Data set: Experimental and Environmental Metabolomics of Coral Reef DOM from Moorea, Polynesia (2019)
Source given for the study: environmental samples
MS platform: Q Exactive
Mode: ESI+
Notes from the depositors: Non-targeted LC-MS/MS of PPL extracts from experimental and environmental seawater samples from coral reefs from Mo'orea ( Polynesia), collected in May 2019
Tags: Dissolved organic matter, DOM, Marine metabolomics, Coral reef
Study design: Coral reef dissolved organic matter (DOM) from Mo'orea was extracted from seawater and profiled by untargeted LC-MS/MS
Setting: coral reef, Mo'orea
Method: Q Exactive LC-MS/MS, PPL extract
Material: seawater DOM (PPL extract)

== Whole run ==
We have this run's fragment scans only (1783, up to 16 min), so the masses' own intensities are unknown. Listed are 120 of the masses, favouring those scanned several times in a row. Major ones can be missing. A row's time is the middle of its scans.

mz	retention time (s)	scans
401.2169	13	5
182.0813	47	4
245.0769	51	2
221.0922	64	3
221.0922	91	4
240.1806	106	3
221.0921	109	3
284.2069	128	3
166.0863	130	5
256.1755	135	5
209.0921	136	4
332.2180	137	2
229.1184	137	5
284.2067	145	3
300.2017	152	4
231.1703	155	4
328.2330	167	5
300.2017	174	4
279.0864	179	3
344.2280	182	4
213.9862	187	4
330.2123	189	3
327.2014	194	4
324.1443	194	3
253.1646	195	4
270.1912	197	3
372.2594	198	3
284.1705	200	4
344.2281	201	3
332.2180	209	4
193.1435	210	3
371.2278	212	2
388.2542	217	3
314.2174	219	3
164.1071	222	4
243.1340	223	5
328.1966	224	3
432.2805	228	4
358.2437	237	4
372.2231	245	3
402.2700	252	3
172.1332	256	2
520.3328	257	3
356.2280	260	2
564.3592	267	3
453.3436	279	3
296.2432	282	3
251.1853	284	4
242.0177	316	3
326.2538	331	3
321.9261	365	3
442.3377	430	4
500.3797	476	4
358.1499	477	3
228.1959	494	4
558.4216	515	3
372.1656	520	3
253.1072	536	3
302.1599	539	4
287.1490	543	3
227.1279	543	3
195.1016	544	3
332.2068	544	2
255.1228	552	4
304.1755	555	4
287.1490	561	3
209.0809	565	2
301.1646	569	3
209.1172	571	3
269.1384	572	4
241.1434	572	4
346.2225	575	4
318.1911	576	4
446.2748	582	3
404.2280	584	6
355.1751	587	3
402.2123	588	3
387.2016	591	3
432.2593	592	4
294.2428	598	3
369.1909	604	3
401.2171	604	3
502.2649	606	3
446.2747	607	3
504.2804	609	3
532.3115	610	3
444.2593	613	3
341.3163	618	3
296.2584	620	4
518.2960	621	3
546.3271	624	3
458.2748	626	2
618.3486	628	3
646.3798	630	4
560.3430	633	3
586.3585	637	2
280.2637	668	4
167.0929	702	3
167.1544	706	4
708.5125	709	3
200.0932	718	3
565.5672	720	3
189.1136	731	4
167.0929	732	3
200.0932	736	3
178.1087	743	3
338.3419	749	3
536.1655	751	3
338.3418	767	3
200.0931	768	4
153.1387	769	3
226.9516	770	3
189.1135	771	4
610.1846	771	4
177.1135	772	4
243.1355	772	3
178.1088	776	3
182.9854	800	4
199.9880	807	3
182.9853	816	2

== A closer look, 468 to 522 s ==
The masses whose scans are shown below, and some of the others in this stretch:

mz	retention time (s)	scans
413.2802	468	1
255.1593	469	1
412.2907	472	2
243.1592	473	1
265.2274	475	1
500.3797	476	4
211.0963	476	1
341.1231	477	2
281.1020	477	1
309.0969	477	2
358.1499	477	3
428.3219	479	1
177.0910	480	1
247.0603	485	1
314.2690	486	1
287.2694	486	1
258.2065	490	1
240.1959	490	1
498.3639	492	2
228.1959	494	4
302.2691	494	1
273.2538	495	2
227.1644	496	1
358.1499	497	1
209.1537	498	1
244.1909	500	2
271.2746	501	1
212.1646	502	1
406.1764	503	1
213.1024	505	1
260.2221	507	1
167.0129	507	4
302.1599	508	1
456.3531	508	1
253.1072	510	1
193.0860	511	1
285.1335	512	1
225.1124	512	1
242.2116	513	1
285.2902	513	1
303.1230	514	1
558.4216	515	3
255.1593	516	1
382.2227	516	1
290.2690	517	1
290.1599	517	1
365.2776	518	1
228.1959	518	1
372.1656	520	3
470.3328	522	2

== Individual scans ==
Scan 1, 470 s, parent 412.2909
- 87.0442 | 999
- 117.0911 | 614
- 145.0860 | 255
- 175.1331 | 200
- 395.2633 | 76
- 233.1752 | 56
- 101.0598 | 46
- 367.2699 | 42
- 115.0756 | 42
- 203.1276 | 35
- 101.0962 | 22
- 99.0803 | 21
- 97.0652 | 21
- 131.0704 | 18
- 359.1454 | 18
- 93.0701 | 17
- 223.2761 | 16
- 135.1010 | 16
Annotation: Likely formula C19H38O8 ([M+NH4]+, ion C19H42NO8+).
Possible structures for C19H38O8 [M+NH4]+ (probability):
- CC(O)COC(C)COC(C)COC(C)COC(C)COC(C)COC=O (in silico) (14%)
- CC(COC(C)COC(C)COC(C)COC(C)COC(C)CO)OC=O (in silico) (6%)
- not listed (80%)
Assigned peaks:
- 395.2633 = C19H39O8+ (NH3 lost)
- 367.2699 = C18H39O7+ (CH3NO lost)
- 233.1752 = C12H25O4+
- 175.1331 = C9H19O3+
- 145.0860 = C7H13O3+
- 117.0911 = C6H13O2+
- 115.0756 = C6H11O2+
- 101.0598 = C5H9O2+
- 87.0442 = C4H7O2+

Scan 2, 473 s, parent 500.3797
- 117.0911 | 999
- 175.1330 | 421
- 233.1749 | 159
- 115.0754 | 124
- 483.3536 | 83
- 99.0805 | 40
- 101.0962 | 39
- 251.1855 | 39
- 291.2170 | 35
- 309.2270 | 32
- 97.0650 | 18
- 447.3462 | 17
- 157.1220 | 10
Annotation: [M+NH4]+ of C24H50O9, probably PPG (8), CC(O)COC(C)COC(C)COC(C)COC(C)COC(C)COC(C)COC(C)CO.
Possible structures for C24H50O9 [M+NH4]+ (probability):
- PPG (8), CC(O)COC(C)COC(C)COC(C)COC(C)COC(C)COC(C)COC(C)CO (77%)
- OCCCOCCCOCCCOCCCOCCCOCCCOCCCOCCCO (5%)
- CC(O)COC(C)COC(C)COC(C)COCC(C)OCC(C)OCC(C)OCC(C)O (4%)
- not listed (14%)
Assigned peaks:
- 483.3536 = C24H51O9+ (NH3 lost)
- 233.1749 = C12H25O4+
- 175.1330 = C9H19O3+
- 117.0911 = C6H13O2+
- 115.0754 = C6H11O2+
- 99.0805 = C6H11O+

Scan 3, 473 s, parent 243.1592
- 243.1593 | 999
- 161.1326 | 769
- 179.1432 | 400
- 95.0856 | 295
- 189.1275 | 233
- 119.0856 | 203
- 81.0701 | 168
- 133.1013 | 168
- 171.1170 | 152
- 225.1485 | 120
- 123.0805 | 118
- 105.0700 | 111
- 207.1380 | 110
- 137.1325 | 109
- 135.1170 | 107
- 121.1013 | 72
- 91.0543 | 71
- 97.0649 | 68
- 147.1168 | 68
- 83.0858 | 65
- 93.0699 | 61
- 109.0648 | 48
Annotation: Tentatively the lipid FA 13:2;O2 (C13H22O4, [M+H]+).
Assigned peaks:
- 243.1593 = precursor
- 225.1485 = C13H21O3+ (H2O lost)
- 207.1380 = C13H19O2+ (2 H2O lost)
- 189.1275 = C13H17O+ (3 H2O lost)
- 179.1432 = C12H19O+ (CH2O2 + H2O lost)
- 171.1170 = C13H15+
- 161.1326 = C12H17+
- 147.1168 = C11H15+
- 137.1325 = C10H17+
- 135.1170 = C10H15+
- 133.1013 = C10H13+
- 123.0805 = C8H11O+
- 121.1013 = C9H13+
- 119.0856 = C9H11+
- 109.0648 = C7H9O+
- 105.0700 = C8H9+
- 97.0649 = C6H9O+
- 95.0856 = C7H11+
- 93.0699 = C7H9+
- 91.0543 = C7H7+
- 83.0858 = C6H11+
- 81.0701 = C6H9+

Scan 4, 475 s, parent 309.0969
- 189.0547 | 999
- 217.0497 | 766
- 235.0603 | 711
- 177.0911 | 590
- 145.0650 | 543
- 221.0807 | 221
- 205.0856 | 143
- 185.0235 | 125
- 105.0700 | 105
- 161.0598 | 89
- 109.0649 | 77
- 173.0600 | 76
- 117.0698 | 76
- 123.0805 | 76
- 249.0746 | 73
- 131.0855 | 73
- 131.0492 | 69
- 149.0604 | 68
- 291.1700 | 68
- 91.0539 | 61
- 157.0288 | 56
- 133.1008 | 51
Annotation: Likely formula C15H16O7 ([M+H]+, ion C15H17O7+).
Assigned peaks:
- 235.0603 = C12H11O5+ (C3H6O2 lost)
- 221.0807 = C12H13O4+ (C3H4O3 lost)
- 217.0497 = C12H9O4+ (C3H8O3 lost)
- 205.0856 = C12H13O3+
- 189.0547 = C11H9O3+
- 177.0911 = C11H13O2+
- 173.0600 = C11H9O2+
- 161.0598 = C10H9O2+
- 149.0604 = C9H9O2+
- 145.0650 = C10H9O+
- 133.1008 = C10H13+
- 131.0855 = C10H11+
- 131.0492 = C9H7O+
- 123.0805 = C8H11O+
- 117.0698 = C9H9+
- 109.0649 = C7H9O+
- 105.0700 = C8H9+
- 91.0539 = C7H7+

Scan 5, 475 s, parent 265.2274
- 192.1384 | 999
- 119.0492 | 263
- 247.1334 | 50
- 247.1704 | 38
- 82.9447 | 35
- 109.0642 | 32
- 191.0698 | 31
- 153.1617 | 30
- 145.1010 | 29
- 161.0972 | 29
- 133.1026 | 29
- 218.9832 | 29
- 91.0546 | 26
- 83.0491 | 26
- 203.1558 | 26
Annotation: Tentative formulas, best first: C16H29N2O+, score 0.83. The first would be C16H28N2O as [M+H]+. Under C16H29N2O+: fragment formulas: 192.1384 C12H18NO+, 119.0492 C8H7O+.

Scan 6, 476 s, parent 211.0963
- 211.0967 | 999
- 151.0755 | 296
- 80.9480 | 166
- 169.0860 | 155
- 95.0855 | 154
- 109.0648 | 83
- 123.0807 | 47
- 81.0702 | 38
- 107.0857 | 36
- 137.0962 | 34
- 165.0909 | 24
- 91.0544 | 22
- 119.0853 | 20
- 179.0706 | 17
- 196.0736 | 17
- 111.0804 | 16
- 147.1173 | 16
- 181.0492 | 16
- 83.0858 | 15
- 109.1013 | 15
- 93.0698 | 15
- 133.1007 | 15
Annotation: Likely formula C11H14O4 ([M+H]+, ion C11H15O4+).
Assigned peaks:
- 211.0967 = precursor
- 181.0492 = C9H9O4+ (C2H6 lost)
- 179.0706 = C10H11O3+ (CH4O lost)
- 169.0860 = C9H13O3+ (C2H2O lost)
- 165.0909 = C10H13O2+ (CH2O2 lost)
- 151.0755 = C9H11O2+ (C2H4O2 lost)
- 137.0962 = C9H13O+ (C2H2O3 lost)
- 133.1007 = C10H13+ (CH2O4 lost)
- 123.0807 = C8H11O+ (C3H4O3 lost)
- 119.0853 = C9H11+ (C2H4O4 lost)
- 111.0804 = C7H11O+
- 109.1013 = C8H13+
- 109.0648 = C7H9O+
- 107.0857 = C8H11+
- 95.0855 = C7H11+
- 93.0698 = C7H9+
- 91.0544 = C7H7+
- 83.0858 = C6H11+
- 81.0702 = C6H9+

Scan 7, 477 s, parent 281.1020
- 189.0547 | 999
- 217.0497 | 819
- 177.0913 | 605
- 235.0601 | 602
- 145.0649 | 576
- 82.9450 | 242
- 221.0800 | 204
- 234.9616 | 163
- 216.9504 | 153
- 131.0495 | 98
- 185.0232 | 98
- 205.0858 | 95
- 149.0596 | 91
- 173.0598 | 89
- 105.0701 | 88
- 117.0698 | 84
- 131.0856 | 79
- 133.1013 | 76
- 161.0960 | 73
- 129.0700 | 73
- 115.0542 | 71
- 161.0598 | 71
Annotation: Tentatively dimethyl 2-[(4-methoxycarbonylphenyl)methyl]propanedioate, COC(=O)c1ccc(CC(C(=O)OC)C(=O)OC)cc1 (C14H16O6, [M+H]+).
Possible structures for C14H16O6 [M+H]+ (probability):
- dimethyl 2-[(4-methoxycarbonylphenyl)methyl]propanedioate, COC(=O)c1ccc(CC(C(=O)OC)C(=O)OC)cc1 (61%)
- trimethyl (2S)-2-phenylethane-1,1,2-tricarboxylate, COC(=O)C(C(=O)OC)C(C(=O)OC)c1ccccc1 (3%)
- not listed (36%)
Assigned peaks:
- 235.0601 = C12H11O5+ (C2H6O lost)
- 217.0497 = C12H9O4+
- 205.0858 = C12H13O3+ (C2H4O3 lost)
- 189.0547 = C11H9O3+ (C3H8O3 lost)
- 177.0913 = C11H13O2+
- 173.0598 = C11H9O2+
- 161.0960 = C11H13O+
- 161.0598 = C10H9O2+
- 149.0596 = C9H9O2+
- 145.0649 = C10H9O+
- 133.1013 = C10H13+
- 131.0856 = C10H11+
- 131.0495 = C9H7O+
- 129.0700 = C10H9+
- 117.0698 = C9H9+
- 115.0542 = C9H7+
- 105.0701 = C8H9+

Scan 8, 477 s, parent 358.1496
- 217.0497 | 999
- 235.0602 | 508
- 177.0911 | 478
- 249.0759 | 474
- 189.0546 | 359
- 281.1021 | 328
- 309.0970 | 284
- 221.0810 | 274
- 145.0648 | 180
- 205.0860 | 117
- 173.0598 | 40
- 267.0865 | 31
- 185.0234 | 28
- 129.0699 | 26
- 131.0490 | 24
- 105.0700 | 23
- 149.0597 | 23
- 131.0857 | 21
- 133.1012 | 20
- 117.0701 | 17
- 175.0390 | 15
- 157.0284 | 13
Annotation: Likely formula C16H20O8 ([M+NH4]+, ion C16H24NO8+). Likely class: Carboxylic acids and derivatives.
Possible structures for C16H20O8 [M+NH4]+ (probability):
- COC(=O)C1C2C=CC(C1C(=O)OC)C(C(=O)OC)C2C(=O)OC (10%)
- not listed (90%)
Assigned peaks:
- 309.0970 = C15H17O7+
- 281.1021 = C14H17O6+ (C2H7NO2 lost)
- 249.0759 = C13H13O5+
- 221.0810 = C12H13O4+
- 205.0860 = C12H13O3+
- 189.0546 = C11H9O3+
- 177.0911 = C11H13O2+
- 145.0648 = C10H9O+

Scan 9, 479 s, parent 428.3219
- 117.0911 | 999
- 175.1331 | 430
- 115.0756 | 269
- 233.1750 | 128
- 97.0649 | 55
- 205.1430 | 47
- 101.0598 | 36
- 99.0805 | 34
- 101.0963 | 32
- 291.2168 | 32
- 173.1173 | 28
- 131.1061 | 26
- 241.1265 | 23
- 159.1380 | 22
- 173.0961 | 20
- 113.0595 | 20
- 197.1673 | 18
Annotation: Tentative composition C20H46NO8+. This ion alone may not settle the call.
Assigned peaks:
- 233.1750 = C12H25O4+
- 205.1430 = C10H21O4+
- 175.1331 = C9H19O3+
- 117.0911 = C6H13O2+
- 115.0756 = C6H11O2+
- 97.0649 = C6H9O+

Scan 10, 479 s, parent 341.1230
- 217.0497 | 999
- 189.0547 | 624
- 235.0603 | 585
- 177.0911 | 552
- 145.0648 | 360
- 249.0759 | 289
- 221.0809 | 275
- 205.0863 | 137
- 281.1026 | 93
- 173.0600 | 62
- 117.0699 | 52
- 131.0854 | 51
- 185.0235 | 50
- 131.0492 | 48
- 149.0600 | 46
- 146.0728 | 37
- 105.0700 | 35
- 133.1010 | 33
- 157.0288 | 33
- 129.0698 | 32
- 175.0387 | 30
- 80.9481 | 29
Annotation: Elutes with scan 8, and together they fit one molecule, C16H20O8, as [M+NH4]+ there and [M+H]+ here. The ion is then C16H21O8+.
Possible structures for C16H20O8 [M+H]+ (probability):
- COC(=O)C1C2C=CC(C1C(=O)OC)C(C(=O)OC)C2C(=O)OC (12%)
- not listed (88%)
Assigned peaks:
- 281.1026 = C14H17O6+ (C2H4O2 lost)
- 249.0759 = C13H13O5+ (C3H8O3 lost)
- 235.0603 = C12H11O5+
- 221.0809 = C12H13O4+
- 205.0863 = C12H13O3+
- 189.0547 = C11H9O3+
- 177.0911 = C11H13O2+
- 173.0600 = C11H9O2+
- 149.0600 = C9H9O2+
- 145.0648 = C10H9O+
- 131.0854 = C10H11+
- 131.0492 = C9H7O+
- 117.0699 = C9H9+

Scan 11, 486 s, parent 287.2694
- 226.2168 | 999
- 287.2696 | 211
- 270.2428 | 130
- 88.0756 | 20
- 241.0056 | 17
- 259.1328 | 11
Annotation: Likely formula C16H34N2O2 ([M+H]+, ion C16H35N2O2+).
Possible structures for C16H34N2O2 [M+H]+ (probability):
- N-[2-(2-hydroxyethylamino)ethyl]dodecanamide, CCCCCCCCCCCC(=O)NCCNCCO (46%)
- not listed (54%)
Assigned peaks:
- 287.2696 = precursor
- 270.2428 = C16H32NO2+ (NH3 lost)
- 226.2168 = C14H28NO+ (C2H7NO lost)

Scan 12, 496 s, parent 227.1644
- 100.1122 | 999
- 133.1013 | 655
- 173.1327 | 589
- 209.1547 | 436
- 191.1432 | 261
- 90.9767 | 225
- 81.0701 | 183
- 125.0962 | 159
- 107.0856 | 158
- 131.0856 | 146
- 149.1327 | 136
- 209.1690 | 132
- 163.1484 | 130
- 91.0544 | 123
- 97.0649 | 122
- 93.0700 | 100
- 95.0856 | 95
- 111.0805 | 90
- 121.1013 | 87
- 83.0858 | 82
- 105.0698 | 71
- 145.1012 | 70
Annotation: Likely formula C13H22O3 ([M+H]+, ion C13H23O3+).
Assigned peaks:
- 209.1547 = C13H21O2+ (H2O lost)
- 191.1432 = C13H19O+ (2 H2O lost)
- 173.1327 = C13H17+ (3 H2O lost)
- 163.1484 = C12H19+ (CH2O2 + H2O lost)
- 149.1327 = C11H17+ (C2H6O3 lost)
- 145.1012 = C11H13+
- 133.1013 = C10H13+
- 131.0856 = C10H11+
- 125.0962 = C8H13O+
- 121.1013 = C9H13+
- 111.0805 = C7H11O+
- 107.0856 = C8H11+
- 105.0698 = C8H9+
- 97.0649 = C6H9O+
- 95.0856 = C7H11+
- 93.0700 = C7H9+
- 91.0544 = C7H7+
- 83.0858 = C6H11+
- 81.0701 = C6H9+

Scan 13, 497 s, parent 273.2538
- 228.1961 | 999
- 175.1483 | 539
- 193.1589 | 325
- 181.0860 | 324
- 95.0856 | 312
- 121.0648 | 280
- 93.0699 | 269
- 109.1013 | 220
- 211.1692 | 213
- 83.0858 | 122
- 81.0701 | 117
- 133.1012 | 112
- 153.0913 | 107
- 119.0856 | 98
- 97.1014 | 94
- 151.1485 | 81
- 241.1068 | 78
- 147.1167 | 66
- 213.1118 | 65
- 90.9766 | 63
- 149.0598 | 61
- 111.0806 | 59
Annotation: Mass differences fit C2H7N to 228.1961. By mass alone: 151.1485 C11H19+, 109.1013 C8H13+, 97.1014 C7H13+, 95.0856 C7H11+, 83.0858 C6H11+, 81.0701 C6H9+. Tentative formulas, best first: C15H33N2O2+, score 0.13.

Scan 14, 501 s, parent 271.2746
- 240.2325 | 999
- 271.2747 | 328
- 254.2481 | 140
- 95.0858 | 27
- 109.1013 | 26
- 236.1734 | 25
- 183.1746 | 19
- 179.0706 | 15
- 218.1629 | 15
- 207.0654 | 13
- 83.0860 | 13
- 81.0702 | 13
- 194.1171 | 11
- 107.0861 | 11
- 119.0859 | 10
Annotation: [M+H]+ of C16H34N2O; a weak lead is N-[3-(methylamino)propyl]dodecanamide, CCCCCCCCCCCC(=O)NCCCNC or something close to it.
Assigned peaks:
- 271.2747 = precursor
- 254.2481 = C16H32NO+ (NH3 lost)
- 240.2325 = C15H30NO+ (CH5N lost)

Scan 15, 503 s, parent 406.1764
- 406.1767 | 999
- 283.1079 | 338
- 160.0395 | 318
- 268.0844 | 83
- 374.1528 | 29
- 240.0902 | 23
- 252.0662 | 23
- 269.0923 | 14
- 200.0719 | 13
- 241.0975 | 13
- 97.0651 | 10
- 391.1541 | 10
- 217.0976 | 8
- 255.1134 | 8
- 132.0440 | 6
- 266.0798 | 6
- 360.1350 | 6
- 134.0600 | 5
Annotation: Likely formula C23H23N3O4 ([M+H]+, ion C23H24N3O4+).
Assigned peaks:
- 406.1767 = precursor
- 283.1079 = C16H15N2O3+
- 269.0923 = C15H13N2O3+
- 268.0844 = C15H12N2O3+•
- 252.0662 = C15H10NO3+
- 160.0395 = C9H6NO2+

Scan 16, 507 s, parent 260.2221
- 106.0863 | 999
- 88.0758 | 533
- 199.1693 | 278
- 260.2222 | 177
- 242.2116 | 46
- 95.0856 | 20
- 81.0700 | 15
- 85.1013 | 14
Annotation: [M+H]+ of C14H29NO3, probably N,N-bis(2-hydroxyethyl)decanamide, CCCCCCCCCC(=O)N(CCO)CCO. Likely class: Fatty Acyls.
Possible structures for C14H29NO3 [M+H]+ (probability):
- N,N-bis(2-hydroxyethyl)decanamide, CCCCCCCCCC(=O)N(CCO)CCO (77%)
- not listed (23%)
Assigned peaks:
- 260.2222 = precursor
- 242.2116 = C14H28NO2+ (H2O lost)
- 199.1693 = C12H23O2+ (C2H7NO lost)
- 106.0863 = C4H12NO2+ (*N(CCO)CCO)
- 88.0758 = C4H10NO+

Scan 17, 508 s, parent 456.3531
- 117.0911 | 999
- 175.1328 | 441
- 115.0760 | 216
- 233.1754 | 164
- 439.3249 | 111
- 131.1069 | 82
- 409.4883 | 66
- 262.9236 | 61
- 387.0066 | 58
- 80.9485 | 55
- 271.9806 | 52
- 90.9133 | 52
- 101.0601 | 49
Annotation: Likely formula C22H46O8 ([M+NH4]+, ion C22H50NO8+). Likely class: Organooxygen compounds.
Possible structures for C22H46O8 [M+NH4]+ (probability):
- COC(C)COC(C)COC(C)COC(C)COC(C)COC(C)COC(C)CO (9%)
- COCC(C)OCC(C)OCC(C)OCC(C)OCC(C)OCC(C)OCC(C)O (7%)
- not listed (84%)
Assigned peaks:
- 233.1754 = C12H25O4+
- 175.1328 = C9H19O3+
- 131.1069 = C7H15O2+
- 117.0911 = C6H13O2+
- 115.0760 = C6H11O2+
- 101.0601 = C5H9O2+

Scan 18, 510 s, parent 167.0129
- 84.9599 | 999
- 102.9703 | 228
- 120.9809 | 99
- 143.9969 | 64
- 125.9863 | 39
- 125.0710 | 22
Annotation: Likely inorganic or metal-containing ion.

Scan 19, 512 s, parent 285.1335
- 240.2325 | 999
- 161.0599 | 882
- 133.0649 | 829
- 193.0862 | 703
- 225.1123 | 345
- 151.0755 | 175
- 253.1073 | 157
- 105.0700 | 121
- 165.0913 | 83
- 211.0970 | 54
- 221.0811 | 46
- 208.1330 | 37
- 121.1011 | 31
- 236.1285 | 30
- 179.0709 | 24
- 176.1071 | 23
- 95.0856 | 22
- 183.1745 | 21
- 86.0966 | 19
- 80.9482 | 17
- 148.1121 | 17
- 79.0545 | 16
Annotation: Likely formula C14H20O6 ([M+H]+, ion C14H21O6+).
Assigned peaks:
- 253.1073 = C13H17O5+ (CH4O lost)
- 225.1123 = C12H17O4+ (C2H4O2 lost)
- 221.0811 = C12H13O4+
- 211.0970 = C11H15O4+ (C3H6O2 lost)
- 193.0862 = C11H13O3+ (C3H8O3 lost)
- 165.0913 = C10H13O2+
- 151.0755 = C9H11O2+
- 133.0649 = C9H9O+
- 105.0700 = C8H9+

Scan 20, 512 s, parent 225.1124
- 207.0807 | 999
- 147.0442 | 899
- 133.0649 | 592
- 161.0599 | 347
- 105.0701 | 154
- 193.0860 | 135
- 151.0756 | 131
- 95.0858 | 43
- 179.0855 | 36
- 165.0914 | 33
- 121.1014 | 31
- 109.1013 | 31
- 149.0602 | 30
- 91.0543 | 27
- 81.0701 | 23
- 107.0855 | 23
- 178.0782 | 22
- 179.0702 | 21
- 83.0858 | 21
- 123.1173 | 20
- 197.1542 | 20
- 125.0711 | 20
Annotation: Likely formula C12H16O4 ([M+H]+, ion C12H17O4+).
Assigned peaks:
- 193.0860 = C11H13O3+ (CH4O lost)
- 161.0599 = C10H9O2+
- 151.0756 = C9H11O2+ (C3H6O2 lost)
- 147.0442 = C9H7O2+
- 133.0649 = C9H9O+ (C3H8O3 lost)
- 105.0701 = C8H9+
- 95.0858 = C7H11+

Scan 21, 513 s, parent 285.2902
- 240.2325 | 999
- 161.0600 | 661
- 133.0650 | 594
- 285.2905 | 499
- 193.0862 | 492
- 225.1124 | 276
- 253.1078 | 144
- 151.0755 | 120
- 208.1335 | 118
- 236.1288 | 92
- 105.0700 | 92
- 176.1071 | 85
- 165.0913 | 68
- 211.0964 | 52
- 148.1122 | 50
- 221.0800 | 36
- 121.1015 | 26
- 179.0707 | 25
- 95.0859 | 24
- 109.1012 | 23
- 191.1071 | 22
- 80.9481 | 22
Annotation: Composition C17H37N2O+; not identified further. This scan alone may not settle the call.

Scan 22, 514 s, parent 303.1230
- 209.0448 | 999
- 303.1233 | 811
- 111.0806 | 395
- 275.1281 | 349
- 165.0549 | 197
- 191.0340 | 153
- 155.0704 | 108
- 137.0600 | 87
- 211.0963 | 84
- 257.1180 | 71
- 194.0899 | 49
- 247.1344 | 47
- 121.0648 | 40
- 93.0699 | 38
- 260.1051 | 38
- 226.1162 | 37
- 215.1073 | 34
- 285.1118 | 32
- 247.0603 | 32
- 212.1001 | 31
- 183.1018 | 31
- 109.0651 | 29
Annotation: Composition C17H19O5+; not identified further.
Assigned peaks:
- 303.1233 = precursor
- 275.1281 = C16H19O4+ (CO lost)
- 257.1180 = C16H17O3+ (CH2O2 lost)
- 211.0963 = C11H15O4+ (C6H4O lost)
- 209.0448 = C10H9O5+ (C7H10 lost)
- 191.0340 = C10H7O4+
- 165.0549 = C9H9O3+
- 155.0704 = C8H11O3+
- 137.0600 = C8H9O2+
- 111.0806 = C7H11O+

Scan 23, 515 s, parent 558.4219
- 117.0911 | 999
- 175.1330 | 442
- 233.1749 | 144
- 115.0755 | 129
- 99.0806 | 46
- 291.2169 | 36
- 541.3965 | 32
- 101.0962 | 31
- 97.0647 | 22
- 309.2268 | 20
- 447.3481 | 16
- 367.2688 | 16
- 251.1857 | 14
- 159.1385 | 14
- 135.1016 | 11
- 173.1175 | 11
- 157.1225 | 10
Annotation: Tentatively PPG (9), CC(O)COC(C)COC(C)COC(C)COC(C)COC(C)COC(C)COC(C)COC(C)CO (C27H56O10, [M+NH4]+). Likely class: Organooxygen compounds.
Possible structures for C27H56O10 [M+NH4]+ (probability):
- PPG (9), CC(O)COC(C)COC(C)COC(C)COC(C)COC(C)COC(C)COC(C)COC(C)CO (67%)
- not listed (33%)
Assigned peaks:
- 233.1749 = C12H25O4+
- 175.1330 = C9H19O3+
- 117.0911 = C6H13O2+
- 115.0755 = C6H11O2+
- 99.0806 = C6H11O+

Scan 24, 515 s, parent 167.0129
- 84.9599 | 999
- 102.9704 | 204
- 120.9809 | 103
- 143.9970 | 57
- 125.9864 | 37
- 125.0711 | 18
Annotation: Likely inorganic or metal-containing ion.

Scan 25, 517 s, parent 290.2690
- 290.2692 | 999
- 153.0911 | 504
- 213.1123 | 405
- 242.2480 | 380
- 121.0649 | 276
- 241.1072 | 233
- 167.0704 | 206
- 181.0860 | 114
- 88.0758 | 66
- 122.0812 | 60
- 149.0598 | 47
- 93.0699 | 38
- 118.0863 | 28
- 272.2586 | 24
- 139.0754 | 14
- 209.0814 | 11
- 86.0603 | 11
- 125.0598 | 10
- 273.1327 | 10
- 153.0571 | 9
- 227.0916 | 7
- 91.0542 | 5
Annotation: Likely formula C16H36NO3 ([M]+, ion C16H36NO3+).

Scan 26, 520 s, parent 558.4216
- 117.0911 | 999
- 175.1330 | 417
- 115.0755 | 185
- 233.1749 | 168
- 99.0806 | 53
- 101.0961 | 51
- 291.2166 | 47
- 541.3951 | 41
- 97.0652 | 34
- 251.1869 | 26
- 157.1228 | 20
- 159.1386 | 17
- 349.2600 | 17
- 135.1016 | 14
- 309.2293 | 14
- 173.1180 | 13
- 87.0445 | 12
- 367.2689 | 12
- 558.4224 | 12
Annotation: Tentatively PPG (9), CC(O)COC(C)COC(C)COC(C)COC(C)COC(C)COC(C)COC(C)COC(C)CO (C27H56O10, [M+NH4]+).
Possible structures for C27H56O10 [M+NH4]+ (probability):
- PPG (9), CC(O)COC(C)COC(C)COC(C)COC(C)COC(C)COC(C)COC(C)COC(C)CO (67%)
- not listed (33%)
Assigned peaks:
- 558.4224 = precursor
- 541.3951 = C27H57O10+ (NH3 lost)
- 291.2166 = C15H31O5+
- 233.1749 = C12H25O4+
- 175.1330 = C9H19O3+
- 117.0911 = C6H13O2+
- 115.0755 = C6H11O2+
- 101.0961 = C6H13O+
- 99.0806 = C6H11O+

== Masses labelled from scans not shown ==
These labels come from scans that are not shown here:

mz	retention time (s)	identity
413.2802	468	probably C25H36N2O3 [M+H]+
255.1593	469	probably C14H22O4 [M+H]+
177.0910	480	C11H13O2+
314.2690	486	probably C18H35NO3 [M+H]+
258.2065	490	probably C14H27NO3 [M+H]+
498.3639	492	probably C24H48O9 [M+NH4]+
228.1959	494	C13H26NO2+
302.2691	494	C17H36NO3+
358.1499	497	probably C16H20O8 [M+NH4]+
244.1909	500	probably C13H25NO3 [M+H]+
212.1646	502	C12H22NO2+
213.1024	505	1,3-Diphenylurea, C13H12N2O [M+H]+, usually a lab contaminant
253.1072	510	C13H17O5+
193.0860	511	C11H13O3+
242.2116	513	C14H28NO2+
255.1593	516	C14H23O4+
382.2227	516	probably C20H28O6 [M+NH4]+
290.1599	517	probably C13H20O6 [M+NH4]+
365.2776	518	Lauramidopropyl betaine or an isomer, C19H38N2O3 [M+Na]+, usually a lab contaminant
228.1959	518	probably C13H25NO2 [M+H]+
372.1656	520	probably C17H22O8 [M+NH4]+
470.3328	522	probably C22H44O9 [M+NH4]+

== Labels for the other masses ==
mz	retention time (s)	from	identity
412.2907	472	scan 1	probably C19H38O8 [M+NH4]+
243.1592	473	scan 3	tentatively FA 13:2;O2, C13H22O4 [M+H]+
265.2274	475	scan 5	not assigned
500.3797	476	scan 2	likely PPG (8), C24H50O9 [M+NH4]+, usually a lab contaminant
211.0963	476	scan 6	probably C11H14O4 [M+H]+
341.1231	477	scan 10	probably C16H20O8 [M+H]+
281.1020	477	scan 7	tentatively dimethyl 2-[(4-methoxycarbonylphenyl)methyl]propanedioate, C14H16O6 [M+H]+
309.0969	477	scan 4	probably C15H16O7 [M+H]+
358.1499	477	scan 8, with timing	probably [M+NH4]+ of the molecule that gives 341.1231 (C16H20O8)
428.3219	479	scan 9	tentatively C20H46NO8+
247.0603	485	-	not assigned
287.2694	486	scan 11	probably C16H34N2O2 [M+H]+
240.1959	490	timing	probably [M+H-H2O]+ of the molecule that gives 258.2065 (C14H27NO3)
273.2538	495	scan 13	not assigned
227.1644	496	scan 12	probably C13H22O3 [M+H]+
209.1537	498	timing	probably [M+H-H2O]+ of the molecule that gives 227.1644 (C13H22O3)
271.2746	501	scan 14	tentatively N-[3-(methylamino)propyl]dodecanamide or an isomer, C16H34N2O [M+H]+, usually a lab contaminant
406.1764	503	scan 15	probably C23H23N3O4 [M+H]+
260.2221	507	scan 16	likely N,N-bis(2-hydroxyethyl)decanamide, C14H29NO3 [M+H]+, usually a lab contaminant
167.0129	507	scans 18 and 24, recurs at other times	probably an inorganic or metal-containing ion (perhaps background, or a peak's tail)
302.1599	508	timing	probably [M+NH4]+ of the molecule that gives 285.1335 (C14H20O6)
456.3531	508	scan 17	probably C22H46O8 [M+NH4]+
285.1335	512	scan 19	probably C14H20O6 [M+H]+
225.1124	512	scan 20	probably C12H16O4 [M+H]+
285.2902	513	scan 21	probably C17H37N2O+
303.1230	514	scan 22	C17H19O5+
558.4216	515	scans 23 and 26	tentatively PPG (9), C27H56O10 [M+NH4]+, usually a lab contaminant
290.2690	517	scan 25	probably C16H36NO3 [M]+

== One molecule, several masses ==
- At 477 s, 2 masses probably come from one molecule, C16H20O8: 341.1231 [M+H]+ and 358.1499 [M+NH4]+.
- At 490 s, 2 masses probably come from one molecule, C14H27NO3: 258.2065 [M+H]+ and 240.1959 [M+H-H2O]+.
- At 496 s, 2 masses probably come from one molecule, C13H22O3: 227.1644 [M+H]+ and 209.1537 [M+H-H2O]+.
- At 512 s, 2 masses probably come from one molecule, C14H20O6: 285.1335 [M+H]+ and 302.1599 [M+NH4]+.